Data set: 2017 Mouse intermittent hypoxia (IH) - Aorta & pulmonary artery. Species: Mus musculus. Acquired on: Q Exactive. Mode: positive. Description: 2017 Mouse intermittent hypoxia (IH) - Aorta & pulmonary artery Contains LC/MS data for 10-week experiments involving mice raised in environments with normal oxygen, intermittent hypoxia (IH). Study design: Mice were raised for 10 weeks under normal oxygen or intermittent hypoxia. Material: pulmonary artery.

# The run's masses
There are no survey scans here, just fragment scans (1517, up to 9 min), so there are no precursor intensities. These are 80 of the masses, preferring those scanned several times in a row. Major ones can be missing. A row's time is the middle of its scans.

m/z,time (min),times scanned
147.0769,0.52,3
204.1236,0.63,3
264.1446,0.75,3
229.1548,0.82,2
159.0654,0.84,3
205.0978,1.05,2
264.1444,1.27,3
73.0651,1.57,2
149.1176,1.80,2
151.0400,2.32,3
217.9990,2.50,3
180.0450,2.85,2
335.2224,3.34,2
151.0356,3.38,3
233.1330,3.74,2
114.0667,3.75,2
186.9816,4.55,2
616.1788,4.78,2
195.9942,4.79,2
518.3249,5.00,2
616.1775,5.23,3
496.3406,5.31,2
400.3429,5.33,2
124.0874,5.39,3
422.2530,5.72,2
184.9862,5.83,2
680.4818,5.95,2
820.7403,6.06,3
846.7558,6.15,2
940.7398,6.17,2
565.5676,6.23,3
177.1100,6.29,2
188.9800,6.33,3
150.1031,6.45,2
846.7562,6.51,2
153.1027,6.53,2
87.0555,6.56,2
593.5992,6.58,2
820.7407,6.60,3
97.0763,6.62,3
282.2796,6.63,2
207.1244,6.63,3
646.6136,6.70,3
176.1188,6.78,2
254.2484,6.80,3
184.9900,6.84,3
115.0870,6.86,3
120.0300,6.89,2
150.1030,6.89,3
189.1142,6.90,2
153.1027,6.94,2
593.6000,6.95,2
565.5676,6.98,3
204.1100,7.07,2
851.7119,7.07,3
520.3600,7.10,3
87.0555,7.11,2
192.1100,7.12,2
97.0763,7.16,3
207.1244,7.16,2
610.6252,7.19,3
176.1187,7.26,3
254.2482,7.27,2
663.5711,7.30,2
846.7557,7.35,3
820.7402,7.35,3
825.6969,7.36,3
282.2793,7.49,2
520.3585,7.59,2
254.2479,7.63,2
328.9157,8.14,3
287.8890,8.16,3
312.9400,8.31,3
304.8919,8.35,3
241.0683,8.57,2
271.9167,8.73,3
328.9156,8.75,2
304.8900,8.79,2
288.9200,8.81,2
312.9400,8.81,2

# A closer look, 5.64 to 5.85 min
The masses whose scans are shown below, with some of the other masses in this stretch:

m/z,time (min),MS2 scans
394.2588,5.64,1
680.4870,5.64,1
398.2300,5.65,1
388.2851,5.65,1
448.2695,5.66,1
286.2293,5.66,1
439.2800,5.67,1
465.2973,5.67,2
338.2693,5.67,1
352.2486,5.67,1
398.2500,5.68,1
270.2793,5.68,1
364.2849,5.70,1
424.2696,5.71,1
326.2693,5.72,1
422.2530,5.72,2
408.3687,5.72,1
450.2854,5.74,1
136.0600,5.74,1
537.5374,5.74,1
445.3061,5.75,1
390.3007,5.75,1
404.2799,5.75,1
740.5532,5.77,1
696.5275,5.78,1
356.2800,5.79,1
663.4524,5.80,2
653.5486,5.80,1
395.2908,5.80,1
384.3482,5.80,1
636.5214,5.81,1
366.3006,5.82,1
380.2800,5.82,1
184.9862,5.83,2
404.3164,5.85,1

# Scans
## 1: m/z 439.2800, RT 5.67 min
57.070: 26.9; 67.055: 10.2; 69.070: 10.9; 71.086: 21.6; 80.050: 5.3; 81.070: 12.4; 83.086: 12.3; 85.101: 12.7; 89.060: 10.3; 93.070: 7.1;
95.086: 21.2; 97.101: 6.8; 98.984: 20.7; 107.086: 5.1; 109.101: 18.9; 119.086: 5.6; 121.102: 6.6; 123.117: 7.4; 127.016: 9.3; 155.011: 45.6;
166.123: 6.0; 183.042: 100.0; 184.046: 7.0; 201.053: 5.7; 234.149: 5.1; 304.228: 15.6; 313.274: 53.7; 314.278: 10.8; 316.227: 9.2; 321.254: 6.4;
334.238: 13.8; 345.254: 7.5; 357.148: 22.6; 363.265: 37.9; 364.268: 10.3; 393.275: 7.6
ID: Ion C21H44O7P+, likely [M+H]+ of C21H43O7P; structure open. (p = 0.92).
Peak assignments:
  57.070 C4H9+
  67.055 C5H7+
  69.070 C5H9+
  71.086 C5H11+
  81.070 C6H9+
  83.086 C6H11+
  85.101 C6H13+
  89.060 C4H9O2+
  93.070 C7H9+
  95.086 C7H11+
  97.101 C7H13+
  98.984 H4O4P+
  107.086 C8H11+
  109.101 C8H13+
  119.086 C9H11+
  121.102 C9H13+
  123.117 C9H15+
  127.016 C2H8O4P+
  155.011 C3H8O5P+
  183.042 C5H12O5P+
  201.053 C5H14O6P+
  313.274 C19H37O3+ (loss of C2H7O4P)
Chance of each structure for C21H43O7P [M+H]+:
  CCCCCCCCCCCCCCCC(=O)OCC(O)COP(=O)(O)OCC (48%)
  CCCCCCCCCCCCCCCC(=O)OCC(O)COP(=O)(OC)OC (10%)
  not listed (42%)

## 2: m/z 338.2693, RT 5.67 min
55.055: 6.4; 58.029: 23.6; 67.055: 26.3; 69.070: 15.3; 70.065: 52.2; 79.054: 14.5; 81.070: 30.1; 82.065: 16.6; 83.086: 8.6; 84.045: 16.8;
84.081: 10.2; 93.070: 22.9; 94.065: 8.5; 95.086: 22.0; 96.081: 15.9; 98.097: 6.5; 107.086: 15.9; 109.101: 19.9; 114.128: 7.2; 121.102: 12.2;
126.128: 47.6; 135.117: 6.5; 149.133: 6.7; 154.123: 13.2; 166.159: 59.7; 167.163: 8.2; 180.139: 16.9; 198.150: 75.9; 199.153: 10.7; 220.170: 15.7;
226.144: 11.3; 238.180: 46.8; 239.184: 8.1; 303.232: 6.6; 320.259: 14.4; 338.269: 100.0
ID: The ion is C20H36NO3+. (p = 0.97).
Peak assignments:
  55.055 C4H7+
  58.029 C2H4NO+
  67.055 C5H7+
  69.070 C5H9+
  70.065 C4H8N+
  79.054 C6H7+
  81.070 C6H9+
  82.065 C5H8N+
  83.086 C6H11+
  84.045 C4H6NO+
  84.081 C5H10N+
  93.070 C7H9+
  94.065 C6H8N+
  95.086 C7H11+
  96.081 C6H10N+
  98.097 C6H12N+
  107.086 C8H11+
  109.101 C8H13+
  114.128 C7H16N+
  121.102 C9H13+
  126.128 C8H16N+
  135.117 C10H15+
  149.133 C11H17+ (loss of C9H19NO3)
  154.123 C9H16NO+ (loss of C11H20O2)
  166.159 C11H20N+ (loss of C9H16O3)
  180.139 C11H18NO+ (loss of C9H18O2)
  198.150 C11H20NO2+ (loss of C9H16O)
  220.170 C14H22NO+ (loss of C6H14O2)
  226.144 C12H20NO3+ (loss of C8H16)
  238.180 C14H24NO2+ (loss of C6H12O)
  303.232 C20H31O2+ (loss of H2O + NH3)
  320.259 C20H34NO2+ (loss of H2O)
  338.269 precursor

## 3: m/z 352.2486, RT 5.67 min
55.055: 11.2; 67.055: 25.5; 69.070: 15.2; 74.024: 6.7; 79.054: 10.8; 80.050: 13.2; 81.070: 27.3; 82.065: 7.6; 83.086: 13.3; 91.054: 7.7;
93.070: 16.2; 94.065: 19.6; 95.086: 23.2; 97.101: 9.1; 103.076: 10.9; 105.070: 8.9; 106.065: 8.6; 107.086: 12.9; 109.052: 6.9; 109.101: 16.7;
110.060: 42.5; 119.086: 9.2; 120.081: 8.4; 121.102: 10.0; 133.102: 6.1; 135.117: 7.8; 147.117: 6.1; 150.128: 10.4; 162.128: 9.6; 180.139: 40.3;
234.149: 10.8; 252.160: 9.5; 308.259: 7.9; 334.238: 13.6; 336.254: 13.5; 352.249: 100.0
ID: The ion is C20H34NO4+. (p = 0.99).
Peak assignments:
  55.055 C4H7+
  67.055 C5H7+
  69.070 C5H9+
  74.024 C2H4NO2+
  79.054 C6H7+
  80.050 C5H6N+
  81.070 C6H9+
  82.065 C5H8N+
  83.086 C6H11+
  91.054 C7H7+
  93.070 C7H9+
  94.065 C6H8N+
  95.086 C7H11+
  97.101 C7H13+
  103.076 C5H11O2+
  105.070 C8H9+
  106.065 C7H8N+
  107.086 C8H11+
  109.052 C6H7NO+•
  109.101 C8H13+
  110.060 C6H8NO+
  119.086 C9H11+
  120.081 C8H10N+
  121.102 C9H13+
  133.102 C10H13+
  135.117 C10H15+
  147.117 C11H15+
  150.128 C10H16N+
  162.128 C11H16N+ (loss of C9H18O4)
  180.139 C11H18NO+ (loss of C9H16O3)
  234.149 C14H20NO2+ (loss of C6H14O2)
  252.160 C14H22NO3+ (loss of C6H12O)
  308.259 C19H34NO2+ (loss of CO2)
  334.238 C20H32NO3+ (loss of H2O)
  352.249 precursor

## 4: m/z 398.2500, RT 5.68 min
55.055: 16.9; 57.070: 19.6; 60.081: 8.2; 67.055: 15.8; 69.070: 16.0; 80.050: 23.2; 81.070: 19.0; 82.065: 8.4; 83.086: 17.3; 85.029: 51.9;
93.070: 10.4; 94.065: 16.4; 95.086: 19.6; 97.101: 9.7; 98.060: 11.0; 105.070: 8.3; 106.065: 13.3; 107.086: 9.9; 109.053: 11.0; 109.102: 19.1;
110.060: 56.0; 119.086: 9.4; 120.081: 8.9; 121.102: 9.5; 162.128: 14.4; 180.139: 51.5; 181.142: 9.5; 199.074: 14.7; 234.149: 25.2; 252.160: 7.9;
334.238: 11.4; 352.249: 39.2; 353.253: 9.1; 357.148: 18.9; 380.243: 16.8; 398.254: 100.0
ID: Fragments with one fitting formula: 162.128 C11H16N+, 121.102 C9H13+, 120.081 C8H10N+, 119.086 C9H11+, 110.060 C6H8NO+, 109.102 C8H13+, 107.086 C8H11+, 106.065 C7H8N+, 105.070 C8H9+, 98.060 C5H8NO+, 97.101 C7H13+, 95.086 C7H11+, 94.065 C6H8N+, 93.070 C7H9+, 85.029 C4H5O2+, 83.086 C6H11+, 82.065 C5H8N+, 81.070 C6H9+, 80.050 C5H6N+, 69.070 C5H9+, 67.055 C5H7+, 60.081 C3H10N+, 57.070 C4H9+, 55.055 C4H7+. Commonly read as 120.081 (phenylalanine immonium), 85.029 (the acylcarnitine marker), though other structures fit. Formula: undetermined. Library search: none.

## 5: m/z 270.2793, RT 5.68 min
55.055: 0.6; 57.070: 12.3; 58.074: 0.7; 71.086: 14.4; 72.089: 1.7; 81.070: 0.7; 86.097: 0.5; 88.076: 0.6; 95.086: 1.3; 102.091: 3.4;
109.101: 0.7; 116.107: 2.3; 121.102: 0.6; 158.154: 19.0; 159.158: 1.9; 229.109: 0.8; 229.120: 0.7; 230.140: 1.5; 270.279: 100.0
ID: Ion C17H36NO+, likely [M+H]+ of C17H35NO; structure open. (p = 0.94).
Peak assignments:
  57.070 C4H9+
  71.086 C5H11+ (loss of C12H25NO)
  95.086 C7H11+
  102.091 C5H12NO+ (loss of C12H24)
  116.107 C6H14NO+ (loss of C11H22)
  158.154 C9H20NO+ (loss of C8H16)
  270.279 precursor
Chance of each structure for C17H35NO [M+H]+:
  N,N-bis(2-ethylhexyl)formamide, CCCCC(CC)CN(C=O)CC(CC)CCCC (28%)
  N,N-dioctylformamide, CCCCCCCCN(C=O)CCCCCCCC (6%)
  N-octylnonanamide, CCCCCCCCNC(=O)CCCCCCCC (4%)
  not listed (62%)

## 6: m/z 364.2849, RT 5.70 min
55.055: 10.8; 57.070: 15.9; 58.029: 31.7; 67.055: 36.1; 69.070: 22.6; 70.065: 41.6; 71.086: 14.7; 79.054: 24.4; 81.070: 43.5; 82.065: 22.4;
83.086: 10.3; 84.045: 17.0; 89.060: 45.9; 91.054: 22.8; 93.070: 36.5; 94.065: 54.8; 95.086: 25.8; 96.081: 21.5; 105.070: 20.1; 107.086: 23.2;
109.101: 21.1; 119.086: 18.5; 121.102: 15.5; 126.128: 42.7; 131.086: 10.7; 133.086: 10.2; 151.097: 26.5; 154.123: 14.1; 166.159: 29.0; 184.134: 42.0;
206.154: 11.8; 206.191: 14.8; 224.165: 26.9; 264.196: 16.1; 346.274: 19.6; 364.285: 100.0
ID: The ion is C22H38NO3+. (p = 0.99).
Peak assignments:
  55.055 C4H7+
  57.070 C4H9+
  58.029 C2H4NO+
  67.055 C5H7+
  69.070 C5H9+
  70.065 C4H8N+
  71.086 C5H11+
  79.054 C6H7+
  81.070 C6H9+
  82.065 C5H8N+
  83.086 C6H11+
  84.045 C4H6NO+
  91.054 C7H7+
  93.070 C7H9+
  94.065 C6H8N+
  95.086 C7H11+
  96.081 C6H10N+
  105.070 C8H9+
  107.086 C8H11+
  109.101 C8H13+
  119.086 C9H11+
  121.102 C9H13+
  126.128 C8H16N+
  131.086 C10H11+
  154.123 C9H16NO+
  166.159 C11H20N+ (loss of C11H18O3)
  184.134 C10H18NO2+ (loss of C12H20O)
  206.154 C13H20NO+ (loss of C9H18O2)
  206.191 C14H24N+ (loss of C8H14O3)
  224.165 C13H22NO2+ (loss of C9H16O)
  264.196 C16H26NO2+ (loss of C6H12O)
  346.274 C22H36NO2+ (loss of H2O)
  364.285 precursor

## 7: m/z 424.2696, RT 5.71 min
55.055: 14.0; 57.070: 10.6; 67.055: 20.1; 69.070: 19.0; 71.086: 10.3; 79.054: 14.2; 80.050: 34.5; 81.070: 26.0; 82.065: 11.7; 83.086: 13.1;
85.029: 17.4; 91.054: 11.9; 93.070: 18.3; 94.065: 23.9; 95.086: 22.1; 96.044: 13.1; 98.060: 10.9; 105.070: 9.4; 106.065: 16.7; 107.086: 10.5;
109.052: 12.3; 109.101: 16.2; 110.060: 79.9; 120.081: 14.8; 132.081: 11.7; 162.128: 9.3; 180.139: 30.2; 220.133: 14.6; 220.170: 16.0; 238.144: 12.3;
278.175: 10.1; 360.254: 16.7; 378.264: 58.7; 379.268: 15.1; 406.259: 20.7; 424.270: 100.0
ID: Best ion formula, uncertain: C23H38NO6+. (p = 0.71).
Peak assignments:
  55.055 C4H7+
  57.070 C4H9+
  67.055 C5H7+
  69.070 C5H9+
  71.086 C5H11+
  79.054 C6H7+
  80.050 C5H6N+
  81.070 C6H9+
  82.065 C5H8N+
  83.086 C6H11+
  85.029 C4H5O2+
  91.054 C7H7+
  93.070 C7H9+
  94.065 C6H8N+
  95.086 C7H11+
  96.044 C5H6NO+
  98.060 C5H8NO+
  105.070 C8H9+
  106.065 C7H8N+
  107.086 C8H11+
  109.052 C6H7NO+•
  109.101 C8H13+
  110.060 C6H8NO+
  120.081 C8H10N+
  132.081 C9H10N+
  162.128 C11H16N+
  180.139 C11H18NO+
  220.133 C13H18NO2+
  220.170 C14H22NO+
  238.144 C13H20NO3+ (loss of C10H18O3)
  278.175 C16H24NO3+ (loss of C7H14O3)
  360.254 C22H34NO3+ (loss of CH2O2 + H2O)
  378.264 C22H36NO4+ (loss of CH2O2)
  406.259 C23H36NO5+ (loss of H2O)
  424.270 precursor

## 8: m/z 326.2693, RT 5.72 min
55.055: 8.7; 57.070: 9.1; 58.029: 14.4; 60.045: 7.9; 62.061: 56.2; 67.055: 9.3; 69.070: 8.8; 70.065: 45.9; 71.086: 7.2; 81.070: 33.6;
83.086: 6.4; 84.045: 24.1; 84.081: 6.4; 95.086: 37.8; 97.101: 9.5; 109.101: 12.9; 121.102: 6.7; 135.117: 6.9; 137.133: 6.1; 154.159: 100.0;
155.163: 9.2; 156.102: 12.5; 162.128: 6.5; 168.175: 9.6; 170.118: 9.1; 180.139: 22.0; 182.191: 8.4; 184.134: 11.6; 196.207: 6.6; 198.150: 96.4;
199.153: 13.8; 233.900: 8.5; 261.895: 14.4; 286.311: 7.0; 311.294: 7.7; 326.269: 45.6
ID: Formula only (level 4): C19H35NO3, [M+H]+.
Peak assignments:
  55.055 C4H7+
  57.070 C4H9+
  58.029 C2H4NO+
  60.045 C2H6NO+
  62.061 C2H8NO+
  67.055 C5H7+
  69.070 C5H9+
  70.065 C4H8N+
  71.086 C5H11+
  81.070 C6H9+
  83.086 C6H11+
  84.045 C4H6NO+
  84.081 C5H10N+
  95.086 C7H11+
  97.101 C7H13+
  109.101 C8H13+
  121.102 C9H13+
  135.117 C10H15+ (loss of C9H21NO3)
  137.133 C10H17+ (loss of C9H19NO3)
  154.159 C10H20N+ (loss of C9H16O3)
  156.102 C8H14NO2+ (loss of C11H22O)
  162.128 C11H16N+
  168.175 C11H22N+ (loss of C8H14O3)
  170.118 C9H16NO2+ (loss of C10H20O)
  180.139 C11H18NO+ (loss of C8H18O2)
  182.191 C12H24N+ (loss of C7H12O3)
  184.134 C10H18NO2+ (loss of C9H18O)
  196.207 C13H26N+ (loss of C6H10O3)
  198.150 C11H20NO2+ (loss of C8H16O)
  326.269 precursor

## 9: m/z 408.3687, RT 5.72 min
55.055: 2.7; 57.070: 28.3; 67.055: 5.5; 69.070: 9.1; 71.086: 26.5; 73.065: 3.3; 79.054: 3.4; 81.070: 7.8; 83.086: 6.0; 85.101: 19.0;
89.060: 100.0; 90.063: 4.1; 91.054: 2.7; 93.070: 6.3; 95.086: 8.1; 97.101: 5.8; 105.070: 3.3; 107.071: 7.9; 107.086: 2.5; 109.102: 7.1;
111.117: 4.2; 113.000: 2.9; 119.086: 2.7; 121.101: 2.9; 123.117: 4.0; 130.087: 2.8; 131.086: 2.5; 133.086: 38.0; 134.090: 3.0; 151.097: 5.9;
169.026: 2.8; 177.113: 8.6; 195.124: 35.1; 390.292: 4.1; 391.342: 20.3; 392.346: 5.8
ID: [M+NH4]+ of C22H46O5; a weak lead is 2-[2-[2-(2-tetradecoxyethoxy)ethoxy]ethoxy]ethanol, CCCCCCCCCCCCCCOCCOCCOCCOCCO or something close to it. (p = 0.67).
Peak assignments:
  57.070 C4H9+
  67.055 C5H7+
  69.070 C5H9+
  71.086 C5H11+
  81.070 C6H9+
  83.086 C6H11+
  85.101 C6H13+
  93.070 C7H9+
  95.086 C7H11+
  97.101 C7H13+
  107.071 C4H11O3+
  109.102 C8H13+
  111.117 C8H15+
  123.117 C9H15+
  151.097 C6H15O4+
  195.124 C8H19O5+
  391.342 C22H47O5+ (loss of NH3)

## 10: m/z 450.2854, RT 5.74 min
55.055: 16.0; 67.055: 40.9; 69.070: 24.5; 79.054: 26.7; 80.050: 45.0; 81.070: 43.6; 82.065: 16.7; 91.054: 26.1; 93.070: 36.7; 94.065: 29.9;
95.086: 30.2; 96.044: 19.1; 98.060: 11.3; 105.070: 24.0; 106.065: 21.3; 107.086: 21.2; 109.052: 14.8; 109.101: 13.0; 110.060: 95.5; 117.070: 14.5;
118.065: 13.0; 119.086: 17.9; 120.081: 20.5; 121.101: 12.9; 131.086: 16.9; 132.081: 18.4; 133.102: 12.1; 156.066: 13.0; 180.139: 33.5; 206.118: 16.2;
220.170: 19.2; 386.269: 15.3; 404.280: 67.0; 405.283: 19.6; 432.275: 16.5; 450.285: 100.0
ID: The ion is C25H40NO6+. (p = 0.94).
Peak assignments:
  55.055 C4H7+
  67.055 C5H7+
  69.070 C5H9+
  79.054 C6H7+
  80.050 C5H6N+
  81.070 C6H9+
  82.065 C5H8N+
  91.054 C7H7+
  93.070 C7H9+
  94.065 C6H8N+
  95.086 C7H11+
  96.044 C5H6NO+
  98.060 C5H8NO+
  105.070 C8H9+
  106.065 C7H8N+
  107.086 C8H11+
  109.052 C6H7NO+•
  109.101 C8H13+
  110.060 C6H8NO+
  117.070 C9H9+
  118.065 C8H8N+
  119.086 C9H11+
  120.081 C8H10N+
  121.101 C9H13+
  131.086 C10H11+
  132.081 C9H10N+
  133.102 C10H13+
  156.066 C7H10NO3+
  180.139 C11H18NO+
  206.118 C12H16NO2+
  220.170 C14H22NO+
  386.269 C24H36NO3+ (loss of CH2O2 + H2O)
  404.280 C24H38NO4+ (loss of CH2O2)
  432.275 C25H38NO5+ (loss of H2O)
  450.285 precursor

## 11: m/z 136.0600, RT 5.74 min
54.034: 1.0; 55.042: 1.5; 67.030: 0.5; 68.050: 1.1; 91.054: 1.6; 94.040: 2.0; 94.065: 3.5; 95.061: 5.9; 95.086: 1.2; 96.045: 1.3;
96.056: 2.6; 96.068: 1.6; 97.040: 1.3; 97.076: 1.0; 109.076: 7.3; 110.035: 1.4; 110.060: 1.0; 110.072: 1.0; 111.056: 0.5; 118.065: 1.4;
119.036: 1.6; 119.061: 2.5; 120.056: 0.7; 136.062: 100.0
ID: Best ion formula, uncertain: C5H6N5+.

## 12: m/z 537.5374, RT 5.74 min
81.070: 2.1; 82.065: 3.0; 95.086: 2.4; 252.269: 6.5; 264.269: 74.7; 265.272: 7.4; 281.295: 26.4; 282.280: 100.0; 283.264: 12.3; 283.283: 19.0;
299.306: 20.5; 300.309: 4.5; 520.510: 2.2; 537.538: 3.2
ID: Best ion formula, uncertain: C34H69N2O2+. (p = 0.63).
Peak assignments:
  252.269 C17H34N+
  264.269 C18H34N+
  281.295 C18H37N2+
  282.280 C18H36NO+
  283.264 C18H35O2+
  299.306 C18H39N2O+
  537.538 precursor
Chance of each structure for C34H68N2O2 [M+H]+:
  N-[2-(hexadecanoylamino)ethyl]hexadecanamide, CCCCCCCCCCCCCCCC(=O)NCCNC(=O)CCCCCCCCCCCCCCC (29%)
  N-(2-aminoethyl)-N-hexadecanoylhexadecanamide, CCCCCCCCCCCCCCCC(=O)N(CCN)C(=O)CCCCCCCCCCCCCCC (4%)
  not listed (67%)

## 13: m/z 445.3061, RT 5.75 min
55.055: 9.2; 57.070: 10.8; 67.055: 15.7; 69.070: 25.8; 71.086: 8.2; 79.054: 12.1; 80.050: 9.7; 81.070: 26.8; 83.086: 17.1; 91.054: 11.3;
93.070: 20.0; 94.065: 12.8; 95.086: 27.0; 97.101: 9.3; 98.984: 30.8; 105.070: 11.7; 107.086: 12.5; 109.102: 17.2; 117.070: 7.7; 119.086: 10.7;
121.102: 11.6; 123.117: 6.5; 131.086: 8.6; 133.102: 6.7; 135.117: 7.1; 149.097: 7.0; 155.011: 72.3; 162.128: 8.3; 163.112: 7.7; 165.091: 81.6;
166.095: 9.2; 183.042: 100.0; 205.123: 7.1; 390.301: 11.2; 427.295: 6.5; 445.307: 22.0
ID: Best ion formula, uncertain: C26H41N2O4+. Another ion of the same compound would help confirm this. (p = 0.88).
Peak assignments:
  55.055 C4H7+
  57.070 C4H9+
  67.055 C5H7+
  69.070 C5H9+
  71.086 C5H11+
  79.054 C6H7+
  80.050 C5H6N+
  81.070 C6H9+
  83.086 C6H11+
  91.054 C7H7+
  93.070 C7H9+
  94.065 C6H8N+
  95.086 C7H11+
  97.101 C7H13+
  105.070 C8H9+
  107.086 C8H11+
  109.102 C8H13+
  117.070 C9H9+
  119.086 C9H11+
  121.102 C9H13+
  123.117 C9H15+
  131.086 C10H11+
  133.102 C10H13+
  135.117 C10H15+
  149.097 C10H13O+
  162.128 C11H16N+
  163.112 C11H15O+
  165.091 C10H13O2+
  205.123 C13H17O2+
  390.301 C24H40NO3+ (loss of C2HNO)
  427.295 C26H39N2O3+ (loss of H2O)
  445.307 precursor

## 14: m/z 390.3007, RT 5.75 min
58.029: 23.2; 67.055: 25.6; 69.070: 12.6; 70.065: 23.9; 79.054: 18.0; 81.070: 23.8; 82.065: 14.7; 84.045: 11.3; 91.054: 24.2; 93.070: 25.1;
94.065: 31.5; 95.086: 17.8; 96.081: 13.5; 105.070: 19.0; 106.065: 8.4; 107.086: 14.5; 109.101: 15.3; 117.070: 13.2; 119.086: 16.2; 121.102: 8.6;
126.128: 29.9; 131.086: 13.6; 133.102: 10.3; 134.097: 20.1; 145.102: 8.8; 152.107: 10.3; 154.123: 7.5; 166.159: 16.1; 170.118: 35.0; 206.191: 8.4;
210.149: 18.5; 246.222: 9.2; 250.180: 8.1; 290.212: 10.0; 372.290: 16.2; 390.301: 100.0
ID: The ion is C24H40NO3+. (p = 0.98).
Peak assignments:
  58.029 C2H4NO+
  67.055 C5H7+
  69.070 C5H9+
  70.065 C4H8N+
  79.054 C6H7+
  81.070 C6H9+
  82.065 C5H8N+
  84.045 C4H6NO+
  91.054 C7H7+
  93.070 C7H9+
  94.065 C6H8N+
  95.086 C7H11+
  96.081 C6H10N+
  105.070 C8H9+
  106.065 C7H8N+
  107.086 C8H11+
  109.101 C8H13+
  117.070 C9H9+
  119.086 C9H11+
  121.102 C9H13+
  126.128 C8H16N+
  131.086 C10H11+
  133.102 C10H13+
  134.097 C9H12N+
  145.102 C11H13+
  152.107 C9H14NO+
  154.123 C9H16NO+
  166.159 C11H20N+
  170.118 C9H16NO2+
  206.191 C14H24N+ (loss of C10H16O3)
  210.149 C12H20NO2+ (loss of C12H20O)
  246.222 C17H28N+ (loss of C7H12O3)
  250.180 C15H24NO2+ (loss of C9H16O)
  290.212 C18H28NO2+ (loss of C6H12O)
  372.290 C24H38NO2+ (loss of H2O)
  390.301 precursor

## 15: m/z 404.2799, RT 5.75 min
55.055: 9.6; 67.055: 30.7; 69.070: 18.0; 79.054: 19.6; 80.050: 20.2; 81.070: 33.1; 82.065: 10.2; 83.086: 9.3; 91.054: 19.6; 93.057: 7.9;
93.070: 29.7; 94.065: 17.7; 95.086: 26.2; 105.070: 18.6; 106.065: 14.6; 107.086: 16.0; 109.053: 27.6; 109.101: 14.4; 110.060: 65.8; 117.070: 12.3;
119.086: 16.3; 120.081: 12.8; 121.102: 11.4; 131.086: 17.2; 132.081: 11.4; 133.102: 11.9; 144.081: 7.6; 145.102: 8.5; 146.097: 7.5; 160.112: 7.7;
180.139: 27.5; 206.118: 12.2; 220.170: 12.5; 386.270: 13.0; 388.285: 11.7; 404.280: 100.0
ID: The ion is C24H38NO4+. (p = 0.98).
Peak assignments:
  55.055 C4H7+
  67.055 C5H7+
  69.070 C5H9+
  79.054 C6H7+
  80.050 C5H6N+
  81.070 C6H9+
  82.065 C5H8N+
  83.086 C6H11+
  91.054 C7H7+
  93.057 C6H7N+•
  93.070 C7H9+
  94.065 C6H8N+
  95.086 C7H11+
  105.070 C8H9+
  106.065 C7H8N+
  107.086 C8H11+
  109.053 C6H7NO+•
  109.101 C8H13+
  110.060 C6H8NO+
  117.070 C9H9+
  119.086 C9H11+
  120.081 C8H10N+
  121.102 C9H13+
  131.086 C10H11+
  132.081 C9H10N+
  133.102 C10H13+
  144.081 C10H10N+
  145.102 C11H13+
  146.097 C10H12N+
  160.112 C11H14N+
  180.139 C11H18NO+
  206.118 C12H16NO2+ (loss of C12H22O2)
  220.170 C14H22NO+ (loss of C10H16O3)
  386.270 C24H36NO3+ (loss of H2O)
  404.280 precursor

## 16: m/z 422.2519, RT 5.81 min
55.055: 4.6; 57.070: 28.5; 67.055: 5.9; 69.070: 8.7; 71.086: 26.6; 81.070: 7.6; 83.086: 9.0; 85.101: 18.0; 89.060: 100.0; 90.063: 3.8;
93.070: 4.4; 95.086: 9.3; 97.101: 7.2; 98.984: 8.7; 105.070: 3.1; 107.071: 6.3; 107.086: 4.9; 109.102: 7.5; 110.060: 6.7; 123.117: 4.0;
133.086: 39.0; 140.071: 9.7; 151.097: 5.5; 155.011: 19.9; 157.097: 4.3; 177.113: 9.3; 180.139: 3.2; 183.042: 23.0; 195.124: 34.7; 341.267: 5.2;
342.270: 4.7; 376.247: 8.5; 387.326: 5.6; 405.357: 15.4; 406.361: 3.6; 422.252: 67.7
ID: Fragments with one fitting formula: 140.071 C7H10NO2+, 133.086 C6H13O3+, 110.060 C6H8NO+, 109.102 C8H13+, 107.071 C4H11O3+, 97.101 C7H13+, 95.086 C7H11+, 89.060 C4H9O2+, 85.101 C6H13+, 83.086 C6H11+, 81.070 C6H9+, 71.086 C5H11+, 69.070 C5H9+, 67.055 C5H7+, 57.070 C4H9+. Commonly read as 133.086 (polyethylene glycol unit), 89.060 (polyethylene glycol unit), though other structures fit. Candidate ion formulas, none certain: C21H37NNaO6+ 0.10. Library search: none. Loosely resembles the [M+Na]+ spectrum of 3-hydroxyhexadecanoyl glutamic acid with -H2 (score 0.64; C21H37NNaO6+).

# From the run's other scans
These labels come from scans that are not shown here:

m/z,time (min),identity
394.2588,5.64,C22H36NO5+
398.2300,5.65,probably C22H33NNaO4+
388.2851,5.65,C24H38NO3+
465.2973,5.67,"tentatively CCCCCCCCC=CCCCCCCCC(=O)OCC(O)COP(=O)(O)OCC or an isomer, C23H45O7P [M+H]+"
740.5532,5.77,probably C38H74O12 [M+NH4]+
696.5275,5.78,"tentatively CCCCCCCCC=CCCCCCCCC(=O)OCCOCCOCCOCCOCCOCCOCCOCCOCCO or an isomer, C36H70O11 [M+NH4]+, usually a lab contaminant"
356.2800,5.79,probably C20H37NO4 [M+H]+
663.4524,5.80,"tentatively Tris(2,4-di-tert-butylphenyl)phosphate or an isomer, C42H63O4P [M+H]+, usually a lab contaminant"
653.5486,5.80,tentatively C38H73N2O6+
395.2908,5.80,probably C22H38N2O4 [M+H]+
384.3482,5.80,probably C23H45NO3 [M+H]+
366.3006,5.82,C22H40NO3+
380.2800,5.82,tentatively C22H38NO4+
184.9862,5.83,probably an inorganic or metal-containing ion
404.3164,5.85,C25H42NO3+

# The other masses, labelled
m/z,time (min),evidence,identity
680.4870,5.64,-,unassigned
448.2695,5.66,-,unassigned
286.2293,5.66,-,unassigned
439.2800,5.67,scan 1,probably C21H43O7P [M+H]+
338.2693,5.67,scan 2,C20H36NO3+
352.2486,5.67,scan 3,C20H34NO4+
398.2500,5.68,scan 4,unassigned
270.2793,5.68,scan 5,probably C17H35NO [M+H]+
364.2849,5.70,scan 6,C22H38NO3+
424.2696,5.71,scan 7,tentatively C23H38NO6+
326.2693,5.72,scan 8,probably C19H35NO3 [M+H]+
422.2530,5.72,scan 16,unassigned
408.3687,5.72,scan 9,"tentatively 2-[2-[2-(2-tetradecoxyethoxy)ethoxy]ethoxy]ethanol or an isomer, C22H46O5 [M+NH4]+, usually a lab contaminant"
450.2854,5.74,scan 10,C25H40NO6+
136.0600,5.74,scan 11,tentatively C5H6N5+
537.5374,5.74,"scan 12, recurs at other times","tentatively C34H69N2O2+ (perhaps background, or a peak's tail)"
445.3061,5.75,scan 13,tentatively C26H41N2O4+
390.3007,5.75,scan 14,C24H40NO3+
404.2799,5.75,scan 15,C24H38NO4+
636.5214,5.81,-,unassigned